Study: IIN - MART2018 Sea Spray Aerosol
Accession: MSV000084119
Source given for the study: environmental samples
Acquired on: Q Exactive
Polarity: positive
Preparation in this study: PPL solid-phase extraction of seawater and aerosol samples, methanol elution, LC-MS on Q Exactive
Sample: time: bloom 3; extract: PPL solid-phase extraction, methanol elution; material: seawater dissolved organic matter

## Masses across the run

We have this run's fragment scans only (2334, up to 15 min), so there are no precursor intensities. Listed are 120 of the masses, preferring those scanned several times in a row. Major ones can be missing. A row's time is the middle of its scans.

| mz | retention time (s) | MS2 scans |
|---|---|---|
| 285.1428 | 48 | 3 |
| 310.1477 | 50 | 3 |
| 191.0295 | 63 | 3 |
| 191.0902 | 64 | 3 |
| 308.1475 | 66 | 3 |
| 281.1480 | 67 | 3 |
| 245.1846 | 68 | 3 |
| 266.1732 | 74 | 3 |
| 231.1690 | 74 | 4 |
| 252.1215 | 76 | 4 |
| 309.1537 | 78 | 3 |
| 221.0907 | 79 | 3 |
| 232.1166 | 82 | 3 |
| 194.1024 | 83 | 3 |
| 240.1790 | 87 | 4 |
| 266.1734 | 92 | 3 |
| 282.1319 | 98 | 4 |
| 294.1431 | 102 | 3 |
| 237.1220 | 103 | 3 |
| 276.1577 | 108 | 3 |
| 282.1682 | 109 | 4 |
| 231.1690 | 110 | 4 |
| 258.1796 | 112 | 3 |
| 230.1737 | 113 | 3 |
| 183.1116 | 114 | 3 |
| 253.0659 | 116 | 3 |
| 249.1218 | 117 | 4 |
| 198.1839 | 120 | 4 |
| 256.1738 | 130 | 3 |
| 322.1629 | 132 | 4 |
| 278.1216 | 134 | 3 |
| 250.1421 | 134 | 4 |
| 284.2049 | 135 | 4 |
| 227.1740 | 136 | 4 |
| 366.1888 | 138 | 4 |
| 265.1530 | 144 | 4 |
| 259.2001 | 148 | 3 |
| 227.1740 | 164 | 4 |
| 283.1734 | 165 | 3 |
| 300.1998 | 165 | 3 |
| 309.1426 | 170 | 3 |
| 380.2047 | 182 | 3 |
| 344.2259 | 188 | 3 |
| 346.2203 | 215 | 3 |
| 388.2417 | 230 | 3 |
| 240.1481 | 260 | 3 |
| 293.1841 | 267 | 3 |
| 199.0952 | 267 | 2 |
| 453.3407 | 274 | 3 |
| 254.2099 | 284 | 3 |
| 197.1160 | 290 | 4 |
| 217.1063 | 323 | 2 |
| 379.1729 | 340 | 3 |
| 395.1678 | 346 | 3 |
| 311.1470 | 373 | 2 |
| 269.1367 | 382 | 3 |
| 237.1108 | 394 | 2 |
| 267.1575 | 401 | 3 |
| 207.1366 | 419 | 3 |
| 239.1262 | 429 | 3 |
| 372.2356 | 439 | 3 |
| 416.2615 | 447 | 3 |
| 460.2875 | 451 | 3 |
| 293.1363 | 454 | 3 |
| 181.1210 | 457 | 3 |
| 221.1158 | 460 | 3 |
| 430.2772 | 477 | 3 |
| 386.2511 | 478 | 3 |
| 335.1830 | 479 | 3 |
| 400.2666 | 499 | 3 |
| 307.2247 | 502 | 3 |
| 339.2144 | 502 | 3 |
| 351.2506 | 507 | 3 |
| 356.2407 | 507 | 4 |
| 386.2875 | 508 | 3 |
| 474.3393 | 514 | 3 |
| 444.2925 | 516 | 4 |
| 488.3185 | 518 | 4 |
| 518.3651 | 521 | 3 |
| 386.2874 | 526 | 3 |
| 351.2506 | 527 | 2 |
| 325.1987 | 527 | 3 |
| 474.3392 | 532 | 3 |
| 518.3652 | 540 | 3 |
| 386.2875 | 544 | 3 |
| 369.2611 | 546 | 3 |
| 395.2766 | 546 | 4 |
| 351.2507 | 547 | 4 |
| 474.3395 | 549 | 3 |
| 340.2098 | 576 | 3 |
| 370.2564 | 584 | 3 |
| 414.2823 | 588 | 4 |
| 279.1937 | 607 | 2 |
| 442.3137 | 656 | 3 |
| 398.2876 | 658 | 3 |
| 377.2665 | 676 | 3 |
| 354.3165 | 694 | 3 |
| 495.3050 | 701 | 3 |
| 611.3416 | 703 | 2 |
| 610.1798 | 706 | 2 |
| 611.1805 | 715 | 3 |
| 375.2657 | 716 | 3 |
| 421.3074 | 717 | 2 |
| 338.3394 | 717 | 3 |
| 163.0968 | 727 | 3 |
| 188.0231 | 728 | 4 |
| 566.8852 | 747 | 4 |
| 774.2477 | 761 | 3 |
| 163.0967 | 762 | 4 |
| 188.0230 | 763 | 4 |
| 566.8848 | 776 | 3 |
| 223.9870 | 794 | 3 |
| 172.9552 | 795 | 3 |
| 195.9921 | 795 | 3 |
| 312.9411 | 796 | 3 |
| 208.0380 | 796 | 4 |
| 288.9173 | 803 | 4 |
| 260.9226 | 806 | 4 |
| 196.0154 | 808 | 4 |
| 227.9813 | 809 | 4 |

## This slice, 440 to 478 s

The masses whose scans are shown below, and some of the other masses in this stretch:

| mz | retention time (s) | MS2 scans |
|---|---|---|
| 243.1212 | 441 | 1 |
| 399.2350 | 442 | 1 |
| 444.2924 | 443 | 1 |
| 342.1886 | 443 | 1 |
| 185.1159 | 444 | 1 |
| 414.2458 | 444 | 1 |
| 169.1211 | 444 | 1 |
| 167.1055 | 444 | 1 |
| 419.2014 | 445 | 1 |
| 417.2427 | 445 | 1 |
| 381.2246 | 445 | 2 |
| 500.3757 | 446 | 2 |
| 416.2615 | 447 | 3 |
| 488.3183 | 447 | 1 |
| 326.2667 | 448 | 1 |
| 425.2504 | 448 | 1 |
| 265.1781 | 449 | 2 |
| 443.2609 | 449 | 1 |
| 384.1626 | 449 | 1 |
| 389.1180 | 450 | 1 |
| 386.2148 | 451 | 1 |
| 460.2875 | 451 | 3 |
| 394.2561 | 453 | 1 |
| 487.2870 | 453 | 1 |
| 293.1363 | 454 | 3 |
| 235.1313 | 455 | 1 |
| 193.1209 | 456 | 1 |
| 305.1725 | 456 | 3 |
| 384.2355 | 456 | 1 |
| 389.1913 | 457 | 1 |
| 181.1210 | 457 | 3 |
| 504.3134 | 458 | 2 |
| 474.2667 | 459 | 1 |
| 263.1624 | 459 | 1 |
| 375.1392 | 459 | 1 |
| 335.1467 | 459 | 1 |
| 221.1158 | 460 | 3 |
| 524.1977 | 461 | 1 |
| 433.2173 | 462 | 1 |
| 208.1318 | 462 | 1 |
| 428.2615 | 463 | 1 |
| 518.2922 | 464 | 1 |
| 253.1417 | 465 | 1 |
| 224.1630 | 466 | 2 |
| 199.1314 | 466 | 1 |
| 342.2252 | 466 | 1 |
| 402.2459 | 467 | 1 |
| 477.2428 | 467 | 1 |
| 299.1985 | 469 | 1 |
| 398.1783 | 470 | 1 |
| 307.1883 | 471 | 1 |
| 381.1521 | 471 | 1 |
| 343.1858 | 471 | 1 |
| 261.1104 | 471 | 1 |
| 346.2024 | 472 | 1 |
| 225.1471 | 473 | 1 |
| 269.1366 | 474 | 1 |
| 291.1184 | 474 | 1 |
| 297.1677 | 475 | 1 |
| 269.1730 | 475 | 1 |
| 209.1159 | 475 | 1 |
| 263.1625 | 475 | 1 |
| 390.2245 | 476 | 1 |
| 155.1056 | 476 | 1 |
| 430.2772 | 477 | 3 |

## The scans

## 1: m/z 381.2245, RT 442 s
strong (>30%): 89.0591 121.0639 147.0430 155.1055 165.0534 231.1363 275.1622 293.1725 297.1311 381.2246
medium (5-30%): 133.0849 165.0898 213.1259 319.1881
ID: Ion formula C21H33O6+; adduct and structure open. Confidence 0.97.
Fragment ions:
- m/z 121.0639 C8H9O+
- m/z 147.0430 C9H7O2+
- m/z 155.1055 C9H15O2+
- m/z 165.0534 C9H9O3+
- m/z 165.0898 C10H13O2+
- m/z 231.1363 C15H19O2+
- m/z 275.1622 C17H23O3+
- m/z 293.1725 C17H25O4+ loss of C4H8O2
- m/z 297.1311 C15H21O6+ loss of C6H12
- m/z 319.1881 C19H27O4+ loss of C2H6O2
- m/z 381.2246 C21H33O6+ (precursor)

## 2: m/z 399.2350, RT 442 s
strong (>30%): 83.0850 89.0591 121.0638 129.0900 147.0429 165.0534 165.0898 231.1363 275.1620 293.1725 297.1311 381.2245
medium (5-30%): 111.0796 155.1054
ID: Ion formula C21H35O7+; adduct and structure open. Confidence 0.99.
Fragment ions:
- m/z 83.0850 C6H11+
- m/z 89.0591 C4H9O2+
- m/z 111.0796 C7H11O+
- m/z 121.0638 C8H9O+
- m/z 129.0900 C7H13O2+
- m/z 147.0429 C9H7O2+
- m/z 155.1054 C9H15O2+
- m/z 165.0534 C9H9O3+
- m/z 165.0898 C10H13O2+
- m/z 293.1725 C17H25O4+
- m/z 297.1311 C15H21O6+
- m/z 381.2245 C21H33O6+ loss of H2O

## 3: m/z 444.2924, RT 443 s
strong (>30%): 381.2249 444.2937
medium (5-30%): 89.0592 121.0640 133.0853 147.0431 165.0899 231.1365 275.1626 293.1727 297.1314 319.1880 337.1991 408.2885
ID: Best ion formula, uncertain: C23H42NO7+. The call may need more than this one scan. Confidence 0.59.
Fragment ions:
- m/z 89.0592 C4H9O2+
- m/z 121.0640 C8H9O+
- m/z 133.0853 C6H13O3+
- m/z 147.0431 C9H7O2+
- m/z 165.0899 C10H13O2+
- m/z 231.1365 C15H19O2+
- m/z 381.2249 C21H33O6+
- m/z 444.2937 C23H42NO7+ (precursor)

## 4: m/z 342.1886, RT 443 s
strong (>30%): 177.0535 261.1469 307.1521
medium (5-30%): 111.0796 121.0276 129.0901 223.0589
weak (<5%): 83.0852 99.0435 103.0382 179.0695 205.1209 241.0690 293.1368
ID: Likely formula C17H24O6 ([M+NH4]+, ion C17H28NO6+). Confidence 0.98.
Fragment ions:
- m/z 83.0852 C6H11+
- m/z 99.0435 C5H7O2+
- m/z 103.0382 C4H7O3+
- m/z 111.0796 C7H11O+
- m/z 121.0276 C7H5O2+
- m/z 129.0901 C7H13O2+
- m/z 177.0535 C10H9O3+
- m/z 205.1209 C13H17O2+
- m/z 261.1469 C16H21O3+
- m/z 293.1368 C16H21O5+
- m/z 307.1521 C17H23O5+ loss of H2O + NH3

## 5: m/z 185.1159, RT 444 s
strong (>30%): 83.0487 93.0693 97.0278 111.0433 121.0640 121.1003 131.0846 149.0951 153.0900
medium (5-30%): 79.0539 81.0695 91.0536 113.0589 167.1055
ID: Likely formula C10H16O3 ([M+H]+, ion C10H17O3+). Confidence 0.93.
Fragment ions:
- m/z 79.0539 C6H7+
- m/z 81.0695 C6H9+
- m/z 83.0487 C5H7O+
- m/z 91.0536 C7H7+
- m/z 93.0693 C7H9+ loss of C3H8O3
- m/z 97.0278 C5H5O2+ loss of C5H12O
- m/z 111.0433 C6H7O2+ loss of C4H10O
- m/z 113.0589 C6H9O2+ loss of C4H8O
- m/z 121.0640 C8H9O+
- m/z 121.1003 C9H13+ loss of CH2O2 + H2O
- m/z 131.0846 C10H11+ loss of 3 H2O
- m/z 149.0951 C10H13O+ loss of 2 H2O
- m/z 153.0900 C9H13O2+ loss of CH4O
- m/z 167.1055 C10H15O2+ loss of H2O

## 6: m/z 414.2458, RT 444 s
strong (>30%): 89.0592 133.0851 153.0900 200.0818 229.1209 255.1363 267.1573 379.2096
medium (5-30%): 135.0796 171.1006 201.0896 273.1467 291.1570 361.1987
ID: Likely formula C21H32O7 ([M+NH4]+, ion C21H36NO7+). Confidence 0.80.
Fragment ions:
- m/z 89.0592 C4H9O2+
- m/z 133.0851 C6H13O3+
- m/z 135.0796 C9H11O+
- m/z 153.0900 C9H13O2+
- m/z 171.1006 C9H15O3+
- m/z 200.0818 C13H12O2+•
- m/z 201.0896 C13H13O2+
- m/z 267.1573 C15H23O4+
- m/z 361.1987 C21H29O5+ loss of 2 H2O + NH3
- m/z 379.2096 C21H31O6+ loss of H2O + NH3

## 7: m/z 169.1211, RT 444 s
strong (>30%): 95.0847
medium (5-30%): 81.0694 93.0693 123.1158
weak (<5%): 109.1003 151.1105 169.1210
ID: Ion formula C10H17O2+; adduct and structure open. Confidence 1.00.
Fragment ions:
- m/z 81.0694 C6H9+ loss of C4H8O2
- m/z 93.0693 C7H9+ loss of C3H8O2
- m/z 95.0847 C7H11+ loss of C3H6O2
- m/z 109.1003 C8H13+ loss of C2H4O2
- m/z 123.1158 C9H15+ loss of CH2O2
- m/z 169.1210 C10H17O2+ (precursor)

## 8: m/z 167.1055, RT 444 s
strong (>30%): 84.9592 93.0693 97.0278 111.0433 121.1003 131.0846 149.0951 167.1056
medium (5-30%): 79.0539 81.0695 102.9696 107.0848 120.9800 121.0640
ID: Appears at about the same time as scan 5, and the two masses fit one molecule, C10H16O3, as [M+H]+ there and [M+H-H2O]+ here. That would make the ion C10H15O2+.
Fragment ions:
- m/z 79.0539 C6H7+ loss of C4H8O2
- m/z 81.0695 C6H9+ loss of C4H6O2
- m/z 93.0693 C7H9+ loss of C3H6O2
- m/z 97.0278 C5H5O2+ loss of C5H10
- m/z 107.0848 C8H11+ loss of C2H4O2
- m/z 111.0433 C6H7O2+ loss of C4H8
- m/z 121.0640 C8H9O+ loss of C2H6O
- m/z 121.1003 C9H13+ loss of CH2O2
- m/z 131.0846 C10H11+ loss of 2 H2O
- m/z 149.0951 C10H13O+ loss of H2O
- m/z 167.1056 C10H15O2+ (precursor)

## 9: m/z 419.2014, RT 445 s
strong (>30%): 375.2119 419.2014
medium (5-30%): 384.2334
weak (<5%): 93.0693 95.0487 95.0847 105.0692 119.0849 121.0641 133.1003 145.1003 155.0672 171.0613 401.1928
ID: Appears at about the same time as scan 6, and the two masses fit one molecule, C21H32O7, as [M+NH4]+ there and [M+Na]+ here. That would make the ion C21H32NaO7+.
Fragment ions:
- m/z 375.2119 C20H32NaO5+ loss of CO2
- m/z 419.2014 C21H32NaO7+ (precursor)

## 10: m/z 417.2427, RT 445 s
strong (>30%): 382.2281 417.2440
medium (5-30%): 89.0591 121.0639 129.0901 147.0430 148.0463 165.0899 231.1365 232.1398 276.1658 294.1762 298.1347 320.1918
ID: Best ion formula, uncertain: C19H38NaO8+. This ion alone may not settle the call. Much of the strong signal is not assigned to this ion.

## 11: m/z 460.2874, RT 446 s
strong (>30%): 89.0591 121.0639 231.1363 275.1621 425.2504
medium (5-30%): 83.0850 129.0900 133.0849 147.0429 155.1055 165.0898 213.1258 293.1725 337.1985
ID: Likely formula C23H38O8 ([M+NH4]+, ion C23H42NO8+). Confidence 0.97. Class: Organooxygen compounds.
Fragment ions:
- m/z 83.0850 C6H11+
- m/z 89.0591 C4H9O2+
- m/z 121.0639 C8H9O+
- m/z 129.0900 C7H13O2+
- m/z 133.0849 C6H13O3+
- m/z 147.0429 C9H7O2+
- m/z 155.1055 C9H15O2+
- m/z 165.0898 C10H13O2+
- m/z 213.1258 C15H17O+
- m/z 231.1363 C15H19O2+
- m/z 425.2504 C23H37O7+ loss of H2O + NH3

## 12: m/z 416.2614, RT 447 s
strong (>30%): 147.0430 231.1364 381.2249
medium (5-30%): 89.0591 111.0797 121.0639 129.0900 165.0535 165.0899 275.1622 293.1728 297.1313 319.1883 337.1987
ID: Likely formula C21H34O7 ([M+NH4]+, ion C21H38NO7+). Confidence 0.97. Class: Organooxygen compounds.
Fragment ions:
- m/z 89.0591 C4H9O2+
- m/z 111.0797 C7H11O+
- m/z 121.0639 C8H9O+
- m/z 129.0900 C7H13O2+
- m/z 147.0430 C9H7O2+
- m/z 165.0535 C9H9O3+
- m/z 165.0899 C10H13O2+
- m/z 319.1883 C19H27O4+
- m/z 337.1987 C19H29O5+
- m/z 381.2249 C21H33O6+ loss of H2O + NH3

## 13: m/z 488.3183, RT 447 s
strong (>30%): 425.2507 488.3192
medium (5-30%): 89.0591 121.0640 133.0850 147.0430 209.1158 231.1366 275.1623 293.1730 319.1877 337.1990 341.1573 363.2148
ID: Likely formula C25H42O8 ([M+NH4]+, ion C25H46NO8+). This scan alone may not settle the call. Confidence 0.74.
Fragment ions:
- m/z 89.0591 C4H9O2+
- m/z 121.0640 C8H9O+
- m/z 133.0850 C6H13O3+
- m/z 147.0430 C9H7O2+
- m/z 209.1158 C12H17O3+
- m/z 231.1366 C15H19O2+
- m/z 425.2507 C23H37O7+
- m/z 488.3192 C25H46NO8+ (precursor)

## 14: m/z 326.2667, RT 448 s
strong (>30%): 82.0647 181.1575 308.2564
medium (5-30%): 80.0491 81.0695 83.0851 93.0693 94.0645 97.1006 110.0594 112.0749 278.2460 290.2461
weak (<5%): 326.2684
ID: Ion formula C19H36NO3+; adduct and structure open. Confidence 0.99.
Fragment ions:
- m/z 80.0491 C5H6N+
- m/z 81.0695 C6H9+
- m/z 82.0647 C5H8N+
- m/z 83.0851 C6H11+
- m/z 93.0693 C7H9+
- m/z 94.0645 C6H8N+
- m/z 97.1006 C7H13+
- m/z 110.0594 C6H8NO+
- m/z 112.0749 C6H10NO+
- m/z 181.1575 C12H21O+
- m/z 278.2460 C18H32NO+ loss of CH4O2
- m/z 290.2461 C19H32NO+ loss of 2 H2O
- m/z 308.2564 C19H34NO2+ loss of H2O
- m/z 326.2684 C19H36NO3+ (precursor)

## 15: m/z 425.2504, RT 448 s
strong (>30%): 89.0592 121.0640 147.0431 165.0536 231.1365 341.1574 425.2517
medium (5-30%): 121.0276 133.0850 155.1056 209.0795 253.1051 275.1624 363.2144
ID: Appears at about the same time as scan 11, and together they fit one molecule, C23H38O8, as [M+NH4]+ there and [M+H-H2O]+ here. The ion is then C23H37O7+.
Fragment ions:
- m/z 89.0592 C4H9O2+
- m/z 121.0276 C7H5O2+
- m/z 121.0640 C8H9O+
- m/z 133.0850 C6H13O3+
- m/z 147.0431 C9H7O2+
- m/z 155.1056 C9H15O2+
- m/z 165.0536 C9H9O3+
- m/z 209.0795 C11H13O4+
- m/z 231.1365 C15H19O2+
- m/z 253.1051 C13H17O5+
- m/z 275.1624 C17H23O3+
- m/z 341.1574 C17H25O7+ loss of C6H12
- m/z 363.2144 C21H31O5+ loss of C2H6O2
- m/z 425.2517 C23H37O7+ (precursor)

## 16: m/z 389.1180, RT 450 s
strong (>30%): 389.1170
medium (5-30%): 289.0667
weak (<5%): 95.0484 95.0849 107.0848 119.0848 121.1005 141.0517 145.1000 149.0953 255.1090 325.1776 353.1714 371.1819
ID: Best ion formula, uncertain: C18H22NaO8+. Confidence 0.72.
Fragment ions:
- m/z 95.0484 C6H7O+
- m/z 95.0849 C7H11+
- m/z 107.0848 C8H11+
- m/z 119.0848 C9H11+
- m/z 121.1005 C9H13+
- m/z 141.0517 C5H10NaO3+
- m/z 145.1000 C11H13+
- m/z 149.0953 C10H13O+
- m/z 289.0667 C13H14NaO6+
- m/z 389.1170 C18H22NaO8+ (precursor)

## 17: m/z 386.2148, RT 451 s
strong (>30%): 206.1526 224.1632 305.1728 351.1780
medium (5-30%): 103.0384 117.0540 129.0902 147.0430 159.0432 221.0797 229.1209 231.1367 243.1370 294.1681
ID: Best ion formula, uncertain: C19H32NO7+. The call may need more than this one scan. Confidence 0.54.
Fragment ions:
- m/z 103.0384 C4H7O3+
- m/z 117.0540 C5H9O3+
- m/z 129.0902 C7H13O2+
- m/z 147.0430 C9H7O2+
- m/z 159.0432 C10H7O2+
- m/z 206.1526 C13H20NO+
- m/z 224.1632 C13H22NO2+
- m/z 243.1370 C16H19O2+
- m/z 294.1681 C16H24NO4+ loss of C3H8O3
- m/z 305.1728 C18H25O4+
- m/z 351.1780 C19H27O6+ loss of H2O + NH3

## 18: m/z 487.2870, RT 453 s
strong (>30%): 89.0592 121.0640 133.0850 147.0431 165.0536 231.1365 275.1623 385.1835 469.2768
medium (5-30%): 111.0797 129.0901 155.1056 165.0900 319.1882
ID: Likely formula C25H42O9 ([M+H]+, ion C25H43O9+). Confidence 0.86.
Fragment ions:
- m/z 89.0592 C4H9O2+
- m/z 111.0797 C7H11O+
- m/z 121.0640 C8H9O+
- m/z 129.0901 C7H13O2+
- m/z 133.0850 C6H13O3+
- m/z 147.0431 C9H7O2+
- m/z 155.1056 C9H15O2+
- m/z 165.0536 C9H9O3+
- m/z 165.0900 C10H13O2+
- m/z 231.1365 C15H19O2+
- m/z 385.1835 C19H29O8+
- m/z 469.2768 C25H41O8+ loss of H2O

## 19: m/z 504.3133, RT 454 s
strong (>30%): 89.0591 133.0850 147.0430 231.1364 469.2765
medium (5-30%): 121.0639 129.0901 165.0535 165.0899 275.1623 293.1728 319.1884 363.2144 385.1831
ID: Comes out with scan 18, and the two masses fit one molecule, C25H42O9, as [M+H]+ there and [M+NH4]+ here. The ion is then C25H46NO9+.
Fragment ions:
- m/z 89.0591 C4H9O2+
- m/z 121.0639 C8H9O+
- m/z 129.0901 C7H13O2+
- m/z 133.0850 C6H13O3+
- m/z 147.0430 C9H7O2+
- m/z 165.0535 C9H9O3+
- m/z 165.0899 C10H13O2+
- m/z 231.1364 C15H19O2+
- m/z 275.1623 C17H23O3+
- m/z 469.2765 C25H41O8+ loss of H2O + NH3

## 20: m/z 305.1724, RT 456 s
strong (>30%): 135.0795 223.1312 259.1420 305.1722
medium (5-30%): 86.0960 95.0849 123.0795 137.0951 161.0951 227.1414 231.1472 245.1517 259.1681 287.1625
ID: Neutral losses: H2O to 287.1625, CH2O2 to 259.1681, C2H4O2 to 245.1517. Small ions: 137.0951 C9H13O+, 135.0795 C9H11O+, 123.0795 C8H11O+, 95.0849 C7H11+, 86.0960 C5H12N+. Often a marker: 86.0960 (leucine or isoleucine immonium); isomers are possible.

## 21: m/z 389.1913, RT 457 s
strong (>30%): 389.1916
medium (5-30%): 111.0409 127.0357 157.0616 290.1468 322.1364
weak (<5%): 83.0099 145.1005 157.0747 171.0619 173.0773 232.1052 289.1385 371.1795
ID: Likely formula C20H30O6 ([M+Na]+, ion C20H30NaO6+). This ion alone may not settle the call. Confidence 0.90.
Fragment ions:
- m/z 83.0099 C2H4NaO2+
- m/z 111.0409 C4H8NaO2+
- m/z 127.0357 C4H8NaO3+
- m/z 145.1005 C11H13+
- m/z 157.0616 C9H10NaO+
- m/z 171.0619 C6H12NaO4+
- m/z 173.0773 C6H14NaO4+
- m/z 232.1052 C12H17NaO3+•
- m/z 289.1385 C15H22NaO4+
- m/z 290.1468 C15H23NaO4+•
- m/z 322.1364 C15H23NaO6+•
- m/z 371.1795 C20H28NaO5+ loss of H2O
- m/z 389.1916 C20H30NaO6+ (precursor)

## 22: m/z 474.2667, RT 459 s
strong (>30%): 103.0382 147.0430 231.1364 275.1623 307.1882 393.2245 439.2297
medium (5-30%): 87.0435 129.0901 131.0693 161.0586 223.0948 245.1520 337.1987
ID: Likely formula C23H36O9 ([M+NH4]+, ion C23H40NO9+). Confidence 0.89.
Fragment ions:
- m/z 87.0435 C4H7O2+
- m/z 103.0382 C4H7O3+
- m/z 129.0901 C7H13O2+
- m/z 131.0693 C6H11O3+
- m/z 147.0430 C9H7O2+
- m/z 161.0586 C10H9O2+
- m/z 223.0948 C12H15O4+
- m/z 231.1364 C15H19O2+
- m/z 245.1520 C16H21O2+
- m/z 307.1882 C18H27O4+
- m/z 337.1987 C19H29O5+
- m/z 393.2245 C22H33O6+
- m/z 439.2297 C23H35O8+ loss of H2O + NH3

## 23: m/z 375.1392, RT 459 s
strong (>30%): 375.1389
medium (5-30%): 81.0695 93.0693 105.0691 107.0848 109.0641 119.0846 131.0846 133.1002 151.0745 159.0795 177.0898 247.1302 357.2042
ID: Small ions: 151.0745 C9H11O2+, 133.1002 C10H13+, 131.0846 C10H11+, 119.0846 C9H11+, 109.0641 C7H9O+, 107.0848 C8H11+, 105.0691 C8H9+, 93.0693 C7H9+, 81.0695 C6H9+.

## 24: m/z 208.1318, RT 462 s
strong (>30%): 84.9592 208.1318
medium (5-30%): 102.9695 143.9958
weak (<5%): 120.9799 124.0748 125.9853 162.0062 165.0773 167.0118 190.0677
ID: Best ion formula, uncertain: C12H18NO2+.

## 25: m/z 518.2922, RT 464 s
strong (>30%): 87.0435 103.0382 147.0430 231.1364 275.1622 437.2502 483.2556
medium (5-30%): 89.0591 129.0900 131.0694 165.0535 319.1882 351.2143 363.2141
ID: Likely formula C25H40O10 ([M+NH4]+, ion C25H44NO10+). Confidence 0.89.
Fragment ions:
- m/z 87.0435 C4H7O2+
- m/z 89.0591 C4H9O2+
- m/z 103.0382 C4H7O3+
- m/z 129.0900 C7H13O2+
- m/z 131.0694 C6H11O3+
- m/z 147.0430 C9H7O2+
- m/z 165.0535 C9H9O3+
- m/z 231.1364 C15H19O2+
- m/z 275.1622 C17H23O3+
- m/z 351.2143 C20H31O5+
- m/z 437.2502 C24H37O7+
- m/z 483.2556 C25H39O9+ loss of H2O + NH3

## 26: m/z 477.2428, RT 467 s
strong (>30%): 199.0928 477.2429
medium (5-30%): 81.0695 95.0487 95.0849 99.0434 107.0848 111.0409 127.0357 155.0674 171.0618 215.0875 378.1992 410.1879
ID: Likely formula C24H38O8 ([M+Na]+, ion C24H38NaO8+). Confidence 0.82.
Fragment ions:
- m/z 81.0695 C6H9+
- m/z 95.0487 C6H7O+
- m/z 95.0849 C7H11+
- m/z 99.0434 C5H7O2+
- m/z 107.0848 C8H11+
- m/z 111.0409 C4H8NaO2+
- m/z 127.0357 C4H8NaO3+
- m/z 155.0674 C6H12NaO3+
- m/z 171.0618 C6H12NaO4+
- m/z 199.0928 C8H16NaO4+
- m/z 215.0875 C8H16NaO5+
- m/z 378.1992 C19H31NaO6+•
- m/z 410.1879 C19H31NaO8+•
- m/z 477.2429 C24H38NaO8+ (precursor)

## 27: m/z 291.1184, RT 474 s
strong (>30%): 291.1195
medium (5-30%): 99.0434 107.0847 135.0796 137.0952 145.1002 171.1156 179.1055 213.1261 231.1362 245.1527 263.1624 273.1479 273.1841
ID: Likely formula C14H20O5 ([M+Na]+, ion C14H20NaO5+). Confidence 0.70.
Fragment ions:
- m/z 99.0434 C5H7O2+
- m/z 107.0847 C8H11+
- m/z 135.0796 C9H11O+
- m/z 137.0952 C9H13O+
- m/z 145.1002 C11H13+
- m/z 171.1156 C13H15+
- m/z 179.1055 C11H15O2+
- m/z 291.1195 C14H20NaO5+ (precursor)

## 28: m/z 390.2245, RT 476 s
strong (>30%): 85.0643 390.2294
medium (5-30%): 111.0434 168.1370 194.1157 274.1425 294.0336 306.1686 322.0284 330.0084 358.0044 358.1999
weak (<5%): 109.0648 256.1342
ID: Tentative formulas, best first: C22H32NO5+, score 0.66. Under C22H32NO5+: assigned ions: 358.1999 C21H28NO4+, 306.1686 C17H24NO4+, 274.1425 C16H20NO3+, 194.1157 C11H16NO2+, 168.1370 C10H18NO+, 111.0434 C6H7O2+, 109.0648 C7H9O+, 85.0643 C5H9O+.

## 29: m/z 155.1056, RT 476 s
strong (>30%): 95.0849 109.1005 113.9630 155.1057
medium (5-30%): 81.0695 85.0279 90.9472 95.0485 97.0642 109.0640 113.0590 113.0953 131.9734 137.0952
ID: Likely formula C9H14O2 ([M+H]+, ion C9H15O2+). Confidence 0.84.
Fragment ions:
- m/z 81.0695 C6H9+ loss of C3H6O2
- m/z 85.0279 C4H5O2+ loss of C5H10
- m/z 95.0485 C6H7O+ loss of C3H8O
- m/z 95.0849 C7H11+ loss of C2H4O2
- m/z 97.0642 C6H9O+ loss of C3H6O
- m/z 109.0640 C7H9O+ loss of C2H6O
- m/z 109.1005 C8H13+ loss of CH2O2
- m/z 113.0590 C6H9O2+ loss of C3H6
- m/z 113.0953 C7H13O+ loss of C2H2O
- m/z 137.0952 C9H13O+ loss of H2O
- m/z 155.1057 C9H15O2+ (precursor)
Ranked candidates for C9H14O2 [M+H]+:
- 4-Oxo-2-nonenal, CCCCCC(=O)C=CC=O: 0.13
- 5-pentyl-3H-furan-2-one, CCCCCC1=CCC(=O)O1: 0.10
- 2-propan-2-ylcyclohexane-1,4-dione, CC(C)C1CC(=O)CCC1=O: 0.03
- something else: 0.74

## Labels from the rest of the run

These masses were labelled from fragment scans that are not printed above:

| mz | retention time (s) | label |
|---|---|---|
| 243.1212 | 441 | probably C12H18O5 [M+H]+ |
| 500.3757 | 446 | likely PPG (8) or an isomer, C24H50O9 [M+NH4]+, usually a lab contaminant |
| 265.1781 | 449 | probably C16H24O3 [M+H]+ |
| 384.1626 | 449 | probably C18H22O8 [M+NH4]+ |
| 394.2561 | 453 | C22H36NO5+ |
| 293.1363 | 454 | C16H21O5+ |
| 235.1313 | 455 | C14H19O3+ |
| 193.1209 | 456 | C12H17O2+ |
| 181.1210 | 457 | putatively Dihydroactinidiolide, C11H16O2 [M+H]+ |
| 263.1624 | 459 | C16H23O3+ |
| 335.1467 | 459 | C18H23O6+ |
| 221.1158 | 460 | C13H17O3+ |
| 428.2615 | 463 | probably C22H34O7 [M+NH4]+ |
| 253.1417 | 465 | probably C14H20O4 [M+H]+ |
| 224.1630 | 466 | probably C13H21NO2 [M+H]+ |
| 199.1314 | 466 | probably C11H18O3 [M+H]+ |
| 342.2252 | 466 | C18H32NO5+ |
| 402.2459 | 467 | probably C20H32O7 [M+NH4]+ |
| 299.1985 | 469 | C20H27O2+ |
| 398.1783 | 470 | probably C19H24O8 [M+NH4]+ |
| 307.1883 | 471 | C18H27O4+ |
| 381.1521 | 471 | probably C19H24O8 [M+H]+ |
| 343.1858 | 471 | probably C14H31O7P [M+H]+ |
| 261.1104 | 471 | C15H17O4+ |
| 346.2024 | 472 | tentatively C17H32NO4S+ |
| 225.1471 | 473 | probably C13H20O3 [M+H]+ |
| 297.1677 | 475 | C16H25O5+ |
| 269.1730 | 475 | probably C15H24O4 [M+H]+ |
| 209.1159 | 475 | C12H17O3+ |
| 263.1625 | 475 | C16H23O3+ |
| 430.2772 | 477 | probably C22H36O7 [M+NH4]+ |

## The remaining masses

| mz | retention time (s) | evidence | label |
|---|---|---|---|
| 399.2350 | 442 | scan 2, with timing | probably [M+H]+ of the molecule that gives 416.2615 (C21H34O7), in a PEG-type series, so probably a contaminant |
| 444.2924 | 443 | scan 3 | tentatively C23H42NO7+ |
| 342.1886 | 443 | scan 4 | probably C17H24O6 [M+NH4]+, in a PEG-type series, so probably a contaminant |
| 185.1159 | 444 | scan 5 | probably C10H16O3 [M+H]+ |
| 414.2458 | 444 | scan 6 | probably C21H32O7 [M+NH4]+ |
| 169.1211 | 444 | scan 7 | C10H17O2+ |
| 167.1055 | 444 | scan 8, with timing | probably [M+H-H2O]+ of the molecule that gives 185.1159 (C10H16O3) |
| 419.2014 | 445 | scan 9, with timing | probably [M+Na]+ of the molecule that gives 414.2458 (C21H32O7) |
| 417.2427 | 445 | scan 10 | tentatively C19H38NaO8+ (the spectrum may be mixed) |
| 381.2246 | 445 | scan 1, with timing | probably [M+H-H2O]+ of the molecule that gives 416.2615 (C21H34O7), in a PEG-type series, so probably a contaminant |
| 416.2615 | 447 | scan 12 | probably C21H34O7 [M+NH4]+, in a PEG-type series, so probably a contaminant |
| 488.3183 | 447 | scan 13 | probably C25H42O8 [M+NH4]+ |
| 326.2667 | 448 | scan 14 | C19H36NO3+ |
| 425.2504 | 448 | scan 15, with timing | probably [M+H-H2O]+ of the molecule that gives 460.2875 (C23H38O8), in a PEG-type series, so probably a contaminant |
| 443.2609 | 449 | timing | probably [M+H]+ of the molecule that gives 460.2875 (C23H38O8), in a PEG-type series, so probably a contaminant |
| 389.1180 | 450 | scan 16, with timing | probably [M+Na]+ of the molecule that gives 384.1626 (C18H22O8) |
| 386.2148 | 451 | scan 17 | tentatively C19H32NO7+, in a PEG-type series, so probably a contaminant |
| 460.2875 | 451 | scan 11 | probably C23H38O8 [M+NH4]+, in a PEG-type series, so probably a contaminant |
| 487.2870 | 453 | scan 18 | probably C25H42O9 [M+H]+, in a PEG-type series, so probably a contaminant |
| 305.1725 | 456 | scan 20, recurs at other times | unassigned (perhaps background, or a peak's tail) |
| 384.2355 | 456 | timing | probably [M+NH4]+ of the molecule that gives 389.1913 (C20H30O6) |
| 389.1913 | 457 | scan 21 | probably C20H30O6 [M+Na]+ |
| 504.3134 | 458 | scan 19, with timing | probably [M+NH4]+ of the molecule that gives 487.2870 (C25H42O9), in a PEG-type series, so probably a contaminant |
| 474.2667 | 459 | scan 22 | probably C23H36O9 [M+NH4]+, in a PEG-type series, so probably a contaminant |
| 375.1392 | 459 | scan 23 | unassigned |
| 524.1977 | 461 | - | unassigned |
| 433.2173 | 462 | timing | probably [M+Na]+ of the molecule that gives 428.2615 (C22H34O7) |
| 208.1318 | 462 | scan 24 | tentatively C12H18NO2+ |
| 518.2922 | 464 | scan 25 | probably C25H40O10 [M+NH4]+, in a PEG-type series, so probably a contaminant |
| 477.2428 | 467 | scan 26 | probably C24H38O8 [M+Na]+ |
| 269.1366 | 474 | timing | probably [M+H]+ of the molecule that gives 291.1184 (C14H20O5) |
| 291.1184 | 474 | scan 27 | probably C14H20O5 [M+Na]+ |
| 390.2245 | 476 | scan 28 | unassigned |
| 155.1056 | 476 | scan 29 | probably C9H14O2 [M+H]+ |

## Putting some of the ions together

- At 444 s, 2 masses probably come from one molecule, C10H16O3: 185.1159 [M+H]+ and 167.1055 [M+H-H2O]+.
- At 444 s, 2 masses probably come from one molecule, C21H32O7: 414.2458 [M+NH4]+ and 419.2014 [M+Na]+.
- At 447 s, 3 masses probably come from one molecule, C21H34O7, in a PEG-type series, so probably a contaminant: 416.2615 [M+NH4]+, 399.2350 [M+H]+ and 381.2246 [M+H-H2O]+.
- At 449 s, 2 masses probably come from one molecule, C18H22O8: 384.1626 [M+NH4]+ and 389.1180 [M+Na]+.
- At 451 s, 3 masses probably come from one molecule, C23H38O8, in a PEG-type series, so probably a contaminant: 460.2875 [M+NH4]+, 443.2609 [M+H]+ and 425.2504 [M+H-H2O]+.
- At 453 s, 2 masses probably come from one molecule, C25H42O9, in a PEG-type series, so probably a contaminant: 487.2870 [M+H]+ and 504.3134 [M+NH4]+.
- At 457 s, 2 masses probably come from one molecule, C20H30O6: 389.1913 [M+Na]+ and 384.2355 [M+NH4]+.
- At 463 s, 2 masses probably come from one molecule, C22H34O7: 428.2615 [M+NH4]+ and 433.2173 [M+Na]+.
- At 474 s, 2 masses probably come from one molecule, C14H20O5: 291.1184 [M+Na]+ and 269.1366 [M+H]+.